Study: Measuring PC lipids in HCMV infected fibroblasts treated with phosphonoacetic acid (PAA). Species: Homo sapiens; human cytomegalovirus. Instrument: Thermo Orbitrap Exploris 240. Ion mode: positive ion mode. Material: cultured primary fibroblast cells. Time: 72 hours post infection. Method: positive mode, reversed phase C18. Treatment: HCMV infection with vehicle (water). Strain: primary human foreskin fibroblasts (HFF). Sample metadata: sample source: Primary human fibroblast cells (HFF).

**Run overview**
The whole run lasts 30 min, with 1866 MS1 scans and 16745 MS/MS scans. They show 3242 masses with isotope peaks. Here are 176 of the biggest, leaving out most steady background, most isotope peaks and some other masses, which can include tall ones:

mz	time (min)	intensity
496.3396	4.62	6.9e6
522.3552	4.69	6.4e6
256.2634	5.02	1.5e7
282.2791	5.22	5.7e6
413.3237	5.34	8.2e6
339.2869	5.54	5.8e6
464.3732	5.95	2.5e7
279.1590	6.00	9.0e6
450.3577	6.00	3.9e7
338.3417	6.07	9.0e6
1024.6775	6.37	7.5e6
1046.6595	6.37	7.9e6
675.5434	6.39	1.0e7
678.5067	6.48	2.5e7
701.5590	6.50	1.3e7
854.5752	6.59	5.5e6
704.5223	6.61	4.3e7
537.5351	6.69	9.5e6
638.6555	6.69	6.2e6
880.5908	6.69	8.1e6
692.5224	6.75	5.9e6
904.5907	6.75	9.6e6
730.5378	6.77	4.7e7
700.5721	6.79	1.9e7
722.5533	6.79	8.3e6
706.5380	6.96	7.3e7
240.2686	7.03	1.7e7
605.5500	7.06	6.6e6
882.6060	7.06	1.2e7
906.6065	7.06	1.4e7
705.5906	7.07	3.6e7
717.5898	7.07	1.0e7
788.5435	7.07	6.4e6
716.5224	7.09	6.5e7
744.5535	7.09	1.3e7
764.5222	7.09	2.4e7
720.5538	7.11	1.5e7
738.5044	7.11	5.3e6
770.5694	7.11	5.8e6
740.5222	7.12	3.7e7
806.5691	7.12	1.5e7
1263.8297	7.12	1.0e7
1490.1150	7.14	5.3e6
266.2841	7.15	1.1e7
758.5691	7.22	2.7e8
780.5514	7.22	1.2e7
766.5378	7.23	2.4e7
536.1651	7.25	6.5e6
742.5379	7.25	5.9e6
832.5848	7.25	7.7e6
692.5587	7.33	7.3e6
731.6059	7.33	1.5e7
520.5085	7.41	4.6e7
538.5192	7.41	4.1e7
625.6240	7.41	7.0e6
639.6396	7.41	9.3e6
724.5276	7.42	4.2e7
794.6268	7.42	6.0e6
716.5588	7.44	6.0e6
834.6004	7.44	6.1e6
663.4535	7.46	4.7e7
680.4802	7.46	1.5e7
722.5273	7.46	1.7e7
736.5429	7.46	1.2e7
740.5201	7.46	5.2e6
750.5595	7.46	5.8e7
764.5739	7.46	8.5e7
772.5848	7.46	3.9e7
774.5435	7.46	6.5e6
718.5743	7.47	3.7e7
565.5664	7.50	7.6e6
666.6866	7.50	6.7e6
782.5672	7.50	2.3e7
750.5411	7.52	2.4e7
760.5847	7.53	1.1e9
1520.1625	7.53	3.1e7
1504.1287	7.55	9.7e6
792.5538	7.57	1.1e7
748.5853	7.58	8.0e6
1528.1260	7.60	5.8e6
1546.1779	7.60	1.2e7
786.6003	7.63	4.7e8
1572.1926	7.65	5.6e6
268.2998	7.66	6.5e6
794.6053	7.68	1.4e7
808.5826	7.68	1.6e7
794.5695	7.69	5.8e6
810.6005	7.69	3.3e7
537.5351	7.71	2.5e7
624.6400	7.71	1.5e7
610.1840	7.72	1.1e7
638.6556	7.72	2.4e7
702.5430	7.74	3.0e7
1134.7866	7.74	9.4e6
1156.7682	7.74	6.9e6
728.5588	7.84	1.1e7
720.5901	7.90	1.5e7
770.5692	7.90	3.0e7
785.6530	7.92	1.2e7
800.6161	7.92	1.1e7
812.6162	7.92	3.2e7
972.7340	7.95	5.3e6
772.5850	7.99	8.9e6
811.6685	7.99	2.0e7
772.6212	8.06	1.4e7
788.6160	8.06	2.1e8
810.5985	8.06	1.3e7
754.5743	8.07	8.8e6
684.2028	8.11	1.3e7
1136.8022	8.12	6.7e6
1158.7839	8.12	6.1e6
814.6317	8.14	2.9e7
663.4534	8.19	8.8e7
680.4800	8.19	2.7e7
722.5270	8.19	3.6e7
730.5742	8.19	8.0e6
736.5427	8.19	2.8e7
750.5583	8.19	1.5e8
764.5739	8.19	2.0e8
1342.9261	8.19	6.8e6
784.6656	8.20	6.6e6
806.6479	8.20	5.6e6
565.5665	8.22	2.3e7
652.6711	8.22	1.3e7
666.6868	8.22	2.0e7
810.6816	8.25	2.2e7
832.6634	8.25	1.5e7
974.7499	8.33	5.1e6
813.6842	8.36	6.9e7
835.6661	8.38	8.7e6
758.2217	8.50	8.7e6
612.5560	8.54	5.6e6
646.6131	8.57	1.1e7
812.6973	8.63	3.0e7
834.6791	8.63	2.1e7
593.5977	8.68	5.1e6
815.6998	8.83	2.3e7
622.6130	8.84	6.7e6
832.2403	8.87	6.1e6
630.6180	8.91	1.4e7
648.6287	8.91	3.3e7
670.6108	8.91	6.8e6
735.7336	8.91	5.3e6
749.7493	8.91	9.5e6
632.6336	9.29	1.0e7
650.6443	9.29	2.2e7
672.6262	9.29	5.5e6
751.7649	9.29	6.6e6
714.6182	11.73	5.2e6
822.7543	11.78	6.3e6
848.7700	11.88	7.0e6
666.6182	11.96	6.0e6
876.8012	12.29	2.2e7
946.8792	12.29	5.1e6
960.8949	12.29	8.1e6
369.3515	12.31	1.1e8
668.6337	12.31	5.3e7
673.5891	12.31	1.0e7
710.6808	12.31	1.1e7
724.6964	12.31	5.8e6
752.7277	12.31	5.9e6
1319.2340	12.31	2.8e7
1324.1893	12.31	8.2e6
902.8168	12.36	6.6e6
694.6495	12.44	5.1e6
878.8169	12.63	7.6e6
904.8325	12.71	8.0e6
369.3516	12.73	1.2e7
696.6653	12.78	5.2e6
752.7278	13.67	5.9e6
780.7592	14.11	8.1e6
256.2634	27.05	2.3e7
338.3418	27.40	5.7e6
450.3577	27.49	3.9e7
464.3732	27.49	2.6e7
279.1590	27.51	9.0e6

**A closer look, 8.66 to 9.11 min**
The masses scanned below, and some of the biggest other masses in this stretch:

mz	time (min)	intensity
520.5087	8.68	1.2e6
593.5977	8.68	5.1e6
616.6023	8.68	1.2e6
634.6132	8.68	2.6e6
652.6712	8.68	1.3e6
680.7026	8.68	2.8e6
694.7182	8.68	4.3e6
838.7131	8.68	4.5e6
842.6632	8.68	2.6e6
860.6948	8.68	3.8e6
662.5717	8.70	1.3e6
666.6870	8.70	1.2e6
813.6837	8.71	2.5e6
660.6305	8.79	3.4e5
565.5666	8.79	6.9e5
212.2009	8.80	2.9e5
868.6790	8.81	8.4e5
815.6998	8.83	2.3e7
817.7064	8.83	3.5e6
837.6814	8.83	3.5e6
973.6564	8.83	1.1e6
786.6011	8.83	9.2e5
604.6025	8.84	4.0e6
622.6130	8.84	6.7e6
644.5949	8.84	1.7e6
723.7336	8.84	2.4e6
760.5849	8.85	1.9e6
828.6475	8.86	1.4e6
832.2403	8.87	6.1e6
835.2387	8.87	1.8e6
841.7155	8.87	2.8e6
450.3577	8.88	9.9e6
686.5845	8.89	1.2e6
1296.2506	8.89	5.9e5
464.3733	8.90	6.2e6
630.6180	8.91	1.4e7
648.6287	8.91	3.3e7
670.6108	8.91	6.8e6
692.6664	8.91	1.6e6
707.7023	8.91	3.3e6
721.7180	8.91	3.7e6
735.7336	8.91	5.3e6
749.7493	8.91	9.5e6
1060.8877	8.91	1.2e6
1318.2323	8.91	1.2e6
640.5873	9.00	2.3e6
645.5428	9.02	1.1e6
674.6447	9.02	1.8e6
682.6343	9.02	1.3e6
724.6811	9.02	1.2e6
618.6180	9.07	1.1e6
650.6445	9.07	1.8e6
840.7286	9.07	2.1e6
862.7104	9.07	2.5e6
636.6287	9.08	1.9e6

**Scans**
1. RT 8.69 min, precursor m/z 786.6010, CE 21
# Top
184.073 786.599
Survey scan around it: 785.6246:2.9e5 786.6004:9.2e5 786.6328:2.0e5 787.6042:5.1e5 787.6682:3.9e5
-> Fragments are those of a phosphatidylcholine. Mass fits PC 36:2, C44H84NO8P, as [M+H]+.
Peaks:
184.073 = C5H15NO4P+
786.599 = C44H85NO8P+ precursor

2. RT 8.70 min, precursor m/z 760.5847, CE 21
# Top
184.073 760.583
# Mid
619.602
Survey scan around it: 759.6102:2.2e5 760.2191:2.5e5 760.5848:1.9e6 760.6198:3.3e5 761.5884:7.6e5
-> C42H83NO8P+; most likely C42H82NO8P as [M+H]+. No structure assigned.
Peaks:
184.073 = C5H15NO4P+
619.602 = C41H79O3+
760.583 = C42H83NO8P+ precursor

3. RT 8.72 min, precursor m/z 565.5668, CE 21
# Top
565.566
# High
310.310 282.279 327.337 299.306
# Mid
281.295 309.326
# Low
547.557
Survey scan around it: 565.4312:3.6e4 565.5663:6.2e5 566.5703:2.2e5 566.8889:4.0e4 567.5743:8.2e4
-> The ion is C36H73N2O2+. Class: Fatty Acyls.
Peaks:
281.295 = C18H37N2+
282.279 = C18H36NO+
299.306 = C18H39N2O+
309.326 = C20H41N2+
310.310 = C20H40NO+
327.337 = C20H43N2O+
547.557 = C36H71N2O+ (loss of H2O)
565.566 = C36H73N2O2+ precursor

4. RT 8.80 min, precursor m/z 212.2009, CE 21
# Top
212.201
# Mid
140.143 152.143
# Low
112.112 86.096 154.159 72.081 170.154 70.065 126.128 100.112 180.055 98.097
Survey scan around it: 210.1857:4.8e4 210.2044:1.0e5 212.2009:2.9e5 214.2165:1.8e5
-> The ion is C13H26NO+.
Peaks:
70.065 = C4H8N+
72.081 = C4H10N+
86.096 = C5H12N+
98.097 = C6H12N+
100.112 = C6H14N+
112.112 = C7H14N+
126.128 = C8H16N+ (loss of C5H10O)
140.143 = C9H18N+ (loss of C4H8O)
152.143 = C10H18N+ (loss of C3H8O)
154.159 = C10H20N+ (loss of C3H6O)
170.154 = C10H20NO+ (loss of C3H6)
212.201 = C13H26NO+ precursor

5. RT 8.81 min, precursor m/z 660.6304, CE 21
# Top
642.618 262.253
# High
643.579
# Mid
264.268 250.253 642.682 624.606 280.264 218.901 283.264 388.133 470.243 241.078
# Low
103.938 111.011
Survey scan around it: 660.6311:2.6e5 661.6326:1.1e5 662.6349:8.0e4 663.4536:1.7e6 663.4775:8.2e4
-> Ranked ion formulas (unconfirmed): C43H82NO3+, score 0.87. If right, neutral C43H81NO3, [M+H]+. Under C43H82NO3+: assigned product ions: 642.618 C43H80NO2+, 624.606 C43H78NO+, 280.264 C18H34NO+, 264.268 C18H34N+, 262.253 C18H32N+, 250.253 C17H32N+.

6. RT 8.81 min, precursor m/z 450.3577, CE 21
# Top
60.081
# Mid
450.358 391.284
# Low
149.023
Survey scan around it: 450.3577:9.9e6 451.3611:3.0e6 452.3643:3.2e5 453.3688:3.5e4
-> The ion is C27H48NO4+.
Peaks:
60.081 = C3H10N+
149.023 = C8H5O3+
391.284 = C24H39O4+ (loss of C3H9N)
450.358 = C27H48NO4+ precursor

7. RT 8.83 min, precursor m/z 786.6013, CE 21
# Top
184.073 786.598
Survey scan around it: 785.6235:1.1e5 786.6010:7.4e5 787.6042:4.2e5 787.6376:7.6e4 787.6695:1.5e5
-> Fragments are those of a phosphatidylcholine. Mass fits PC 36:2, C44H84NO8P, as [M+H]+. Sum composition; the individual chains are not resolved.
Peaks:
184.073 = C5H15NO4P+
786.598 = C44H85NO8P+ precursor

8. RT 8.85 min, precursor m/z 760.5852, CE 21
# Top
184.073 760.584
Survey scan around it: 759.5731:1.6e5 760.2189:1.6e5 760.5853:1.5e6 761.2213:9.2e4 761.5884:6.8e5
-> C42H83NO8P+; most likely C42H82NO8P as [M+H]+. No structure assigned. Class: Glycerophospholipids.
Peaks:
184.073 = C5H15NO4P+
760.584 = C42H83NO8P+ precursor

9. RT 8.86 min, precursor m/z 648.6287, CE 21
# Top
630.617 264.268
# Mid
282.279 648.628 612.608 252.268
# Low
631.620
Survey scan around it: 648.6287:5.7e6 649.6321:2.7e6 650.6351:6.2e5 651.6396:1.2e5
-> The fragments point to ceramide: Cer 18:1;O2/24:1, C42H81NO3, [M+H]+.
Peaks:
252.268 = C17H34N+
264.268 = C18H34N+
282.279 = C18H36NO+
612.608 = C42H78NO+ (loss of 2 H2O)
630.617 = C42H80NO2+ (loss of H2O)
648.628 = C42H82NO3+ precursor

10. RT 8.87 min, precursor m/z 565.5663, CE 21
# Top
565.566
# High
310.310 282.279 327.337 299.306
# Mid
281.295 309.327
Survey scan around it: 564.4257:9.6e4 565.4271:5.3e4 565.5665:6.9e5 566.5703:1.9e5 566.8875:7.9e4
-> The ion is C36H73N2O2+. Class: Fatty Acyls.
Peaks:
281.295 = C18H37N2+
282.279 = C18H36NO+
299.306 = C18H39N2O+
309.327 = C20H41N2+
310.310 = C20H40NO+
327.337 = C20H43N2O+
565.566 = C36H73N2O2+ precursor

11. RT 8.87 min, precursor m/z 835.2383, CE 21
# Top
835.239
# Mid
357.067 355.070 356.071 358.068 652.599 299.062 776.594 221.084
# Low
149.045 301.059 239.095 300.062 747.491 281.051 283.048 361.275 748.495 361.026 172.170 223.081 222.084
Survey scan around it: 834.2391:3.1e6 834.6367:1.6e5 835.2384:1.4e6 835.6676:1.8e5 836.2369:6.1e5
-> No confident match or formula.

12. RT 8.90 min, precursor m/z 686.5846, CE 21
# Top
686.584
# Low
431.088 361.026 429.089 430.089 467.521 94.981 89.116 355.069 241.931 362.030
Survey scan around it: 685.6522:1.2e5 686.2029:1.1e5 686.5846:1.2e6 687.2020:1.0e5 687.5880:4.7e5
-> Comes out with scan 9, and together they fit one molecule, C42H81NO3, as [M+H]+ there and [M+K]+ here. That would make the ion C42H81KNO3+.

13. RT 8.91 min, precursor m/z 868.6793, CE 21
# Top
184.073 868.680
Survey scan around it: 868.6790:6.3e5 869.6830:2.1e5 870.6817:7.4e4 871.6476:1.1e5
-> Fragments are those of a phosphatidylcholine. Mass fits PC 42:3, C50H94NO8P, as [M+H]+.
Peaks:
184.073 = C5H15NO4P+
868.680 = C50H95NO8P+ precursor

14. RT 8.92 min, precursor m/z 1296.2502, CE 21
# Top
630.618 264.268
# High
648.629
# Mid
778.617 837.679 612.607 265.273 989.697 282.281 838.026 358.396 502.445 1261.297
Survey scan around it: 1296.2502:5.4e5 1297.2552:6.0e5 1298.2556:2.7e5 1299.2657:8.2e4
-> Appears at about the same time as scan 9, and the two masses fit one molecule, C42H81NO3, as [M+H]+ there and [2M+H]+ here. So this ion is probably C84H163N2O6+.

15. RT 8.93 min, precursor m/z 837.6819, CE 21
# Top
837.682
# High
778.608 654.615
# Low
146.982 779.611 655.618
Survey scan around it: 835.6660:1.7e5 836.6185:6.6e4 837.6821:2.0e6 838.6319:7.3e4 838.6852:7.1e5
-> The ion is C47H95N2NaO6P+. Class: Sphingolipids.
Peaks:
146.982 = C2H5NaO4P+
654.615 = C42H81NNaO2+
778.608 = C44H86NNaO6P+ (loss of C3H9N)
837.682 = C47H95N2NaO6P+ precursor

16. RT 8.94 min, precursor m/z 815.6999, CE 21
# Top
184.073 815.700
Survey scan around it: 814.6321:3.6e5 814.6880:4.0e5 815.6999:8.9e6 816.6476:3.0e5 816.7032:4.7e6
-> C47H96N2O6P+; most likely C47H95N2O6P as [M+H]+. No structure assigned. Class: Sphingolipids.
Peaks:
184.073 = C5H15NO4P+
815.700 = C47H96N2O6P+ precursor

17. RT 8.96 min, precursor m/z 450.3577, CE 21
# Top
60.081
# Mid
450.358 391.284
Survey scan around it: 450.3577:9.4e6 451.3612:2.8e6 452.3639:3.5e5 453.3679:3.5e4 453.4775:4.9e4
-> The ion is C27H48NO4+.
Peaks:
60.081 = C3H10N+
391.284 = C24H39O4+ (loss of C3H9N)
450.358 = C27H48NO4+ precursor

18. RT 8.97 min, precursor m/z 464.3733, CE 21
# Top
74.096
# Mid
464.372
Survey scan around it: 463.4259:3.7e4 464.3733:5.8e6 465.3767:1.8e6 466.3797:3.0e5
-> Ion formula probably C28H50NO4+.
Peaks:
74.096 = C4H12N+
464.372 = C28H50NO4+ precursor

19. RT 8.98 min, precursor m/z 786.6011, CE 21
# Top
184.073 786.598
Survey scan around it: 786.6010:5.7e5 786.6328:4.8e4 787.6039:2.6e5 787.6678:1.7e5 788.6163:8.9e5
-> phosphatidylcholine; PC 36:2; C44H84NO8P; [M+H]+. Sum composition; the individual chains are not resolved.
Peaks:
184.073 = C5H15NO4P+
786.598 = C44H85NO8P+ precursor

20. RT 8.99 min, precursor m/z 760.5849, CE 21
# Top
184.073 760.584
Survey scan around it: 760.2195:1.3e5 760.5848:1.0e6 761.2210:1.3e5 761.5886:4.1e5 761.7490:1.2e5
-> Level 3: PC 34:1 | C42H82NO8P | [M+H]+.
Peaks:
184.073 = C5H15NO4P+
760.584 = C42H83NO8P+ precursor

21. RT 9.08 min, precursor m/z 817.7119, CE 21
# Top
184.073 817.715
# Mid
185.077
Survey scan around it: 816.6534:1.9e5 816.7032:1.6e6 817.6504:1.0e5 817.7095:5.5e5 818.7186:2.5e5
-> C47H98N2O6P+; most likely C47H97N2O6P as [M+H]+. No structure assigned. Class: Sphingolipids.
Peaks:
184.073 = C5H15NO4P+
817.715 = C47H98N2O6P+ precursor

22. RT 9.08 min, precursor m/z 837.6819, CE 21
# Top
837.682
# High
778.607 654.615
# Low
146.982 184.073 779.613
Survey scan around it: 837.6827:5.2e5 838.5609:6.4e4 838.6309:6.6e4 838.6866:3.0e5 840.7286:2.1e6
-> Comes out with scan 16, and together they fit one molecule, C47H95N2O6P, as [M+H]+ there and [M+Na]+ here. So this ion is probably C47H95N2NaO6P+.
Peaks:
146.982 = C2H5NaO4P+
654.615 = C42H81NNaO2+
778.607 = C44H86NNaO6P+ (loss of C3H9N)
837.682 = C47H95N2NaO6P+ precursor

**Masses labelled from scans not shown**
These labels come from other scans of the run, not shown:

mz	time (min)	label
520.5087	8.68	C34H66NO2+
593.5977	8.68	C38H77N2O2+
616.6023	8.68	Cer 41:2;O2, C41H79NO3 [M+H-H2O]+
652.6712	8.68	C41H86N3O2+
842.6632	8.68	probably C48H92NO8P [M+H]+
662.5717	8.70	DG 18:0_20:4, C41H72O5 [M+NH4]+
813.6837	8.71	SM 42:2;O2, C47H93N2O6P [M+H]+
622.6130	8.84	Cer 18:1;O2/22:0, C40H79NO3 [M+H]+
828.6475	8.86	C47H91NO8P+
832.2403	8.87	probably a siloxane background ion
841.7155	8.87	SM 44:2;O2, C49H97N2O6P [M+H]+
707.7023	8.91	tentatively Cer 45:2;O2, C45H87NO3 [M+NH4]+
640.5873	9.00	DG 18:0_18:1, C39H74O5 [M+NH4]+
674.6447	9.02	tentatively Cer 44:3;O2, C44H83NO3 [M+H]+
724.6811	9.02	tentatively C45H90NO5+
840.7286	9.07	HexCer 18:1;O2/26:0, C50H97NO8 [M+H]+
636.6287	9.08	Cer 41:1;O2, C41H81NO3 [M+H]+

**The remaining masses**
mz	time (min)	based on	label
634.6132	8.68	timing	probably [M+H]+ of the molecule that gives 616.6023 (Cer 41:2;O2)
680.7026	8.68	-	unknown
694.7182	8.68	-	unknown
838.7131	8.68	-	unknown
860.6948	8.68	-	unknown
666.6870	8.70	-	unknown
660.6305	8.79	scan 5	unknown
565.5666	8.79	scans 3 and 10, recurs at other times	C36H73N2O2+ (perhaps background, or a peak's tail)
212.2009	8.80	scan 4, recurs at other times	C13H26NO+ (perhaps background, or a peak's tail)
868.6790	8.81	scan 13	PC 42:3, C50H94NO8P [M+H]+
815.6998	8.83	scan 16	probably C47H95N2O6P [M+H]+
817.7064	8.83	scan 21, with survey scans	probably an isotope peak of 815.6998, and not the ion that its scan alone suggests
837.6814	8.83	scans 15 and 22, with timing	probably [M+Na]+ of the molecule that gives 815.6998 (C47H95N2O6P)
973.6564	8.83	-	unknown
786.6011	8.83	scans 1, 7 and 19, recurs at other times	PC 36:2, C44H84NO8P [M+H]+ (perhaps background, or a peak's tail)
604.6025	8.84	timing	probably [M+H-H2O]+ of the molecule that gives 622.6130 (Cer 18:1;O2/22:0)
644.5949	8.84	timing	probably [M+Na]+ of the molecule that gives 622.6130 (Cer 18:1;O2/22:0)
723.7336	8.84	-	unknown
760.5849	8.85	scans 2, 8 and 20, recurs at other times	PC 34:1, C42H82NO8P [M+H]+ (perhaps background, or a peak's tail)
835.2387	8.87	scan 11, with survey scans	probably an isotope peak of 832.2403
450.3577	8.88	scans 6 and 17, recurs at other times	C27H48NO4+ (perhaps background, or a peak's tail)
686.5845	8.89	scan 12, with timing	probably [M+K]+ of the molecule that gives 648.6287 (Cer 18:1;O2/24:1)
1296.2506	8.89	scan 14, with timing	probably [2M+H]+ of the molecule that gives 648.6287 (Cer 18:1;O2/24:1)
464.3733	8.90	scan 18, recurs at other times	tentatively C28H50NO4+ (perhaps background, or a peak's tail)
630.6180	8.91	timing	probably [M+H-H2O]+ of the molecule that gives 648.6287 (Cer 18:1;O2/24:1)
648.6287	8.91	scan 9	Cer 18:1;O2/24:1, C42H81NO3 [M+H]+
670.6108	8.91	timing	probably [M+Na]+ of the molecule that gives 648.6287 (Cer 18:1;O2/24:1)
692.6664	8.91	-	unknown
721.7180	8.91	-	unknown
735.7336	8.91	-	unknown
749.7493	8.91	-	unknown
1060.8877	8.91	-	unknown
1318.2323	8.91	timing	probably [2M+Na]+ of the molecule that gives 648.6287 (Cer 18:1;O2/24:1)
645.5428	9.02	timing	probably [M+Na]+ of the molecule that gives 640.5873 (DG 18:0_18:1)
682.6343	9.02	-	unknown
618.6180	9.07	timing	probably [M+H-H2O]+ of the molecule that gives 636.6287 (Cer 41:1;O2)
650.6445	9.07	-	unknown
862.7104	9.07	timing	probably [M+Na]+ of the molecule that gives 840.7286 (HexCer 18:1;O2/26:0)

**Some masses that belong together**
- At 8.68 min, 2 masses probably come from one molecule, Cer 41:2;O2 (C41H79NO3): 616.6023 [M+H-H2O]+ and 634.6132 [M+H]+.
- At 8.83 min, 2 masses probably come from one molecule, C47H95N2O6P: 815.6998 [M+H]+ and 837.6814 [M+Na]+.
- At 8.84 min, 3 masses probably come from one molecule, Cer 18:1;O2/22:0 (C40H79NO3): 622.6130 [M+H]+, 644.5949 [M+Na]+ and 604.6025 [M+H-H2O]+.
- At 8.91 min, 6 masses probably come from one molecule, Cer 18:1;O2/24:1 (C42H81NO3): 648.6287 [M+H]+, 670.6108 [M+Na]+, 686.5845 [M+K]+, 630.6180 [M+H-H2O]+, 1296.2506 [2M+H]+ and 1318.2323 [2M+Na]+.
- At 9.00 min, 2 masses probably come from one molecule, DG 18:0_18:1 (C39H74O5): 640.5873 [M+NH4]+ and 645.5428 [M+Na]+.
- At 9.07 min, 2 masses probably come from one molecule, HexCer 18:1;O2/26:0 (C50H97NO8): 840.7286 [M+H]+ and 862.7104 [M+Na]+.
- At 9.08 min, 2 masses probably come from one molecule, Cer 41:1;O2 (C41H81NO3): 636.6287 [M+H]+ and 618.6180 [M+H-H2O]+.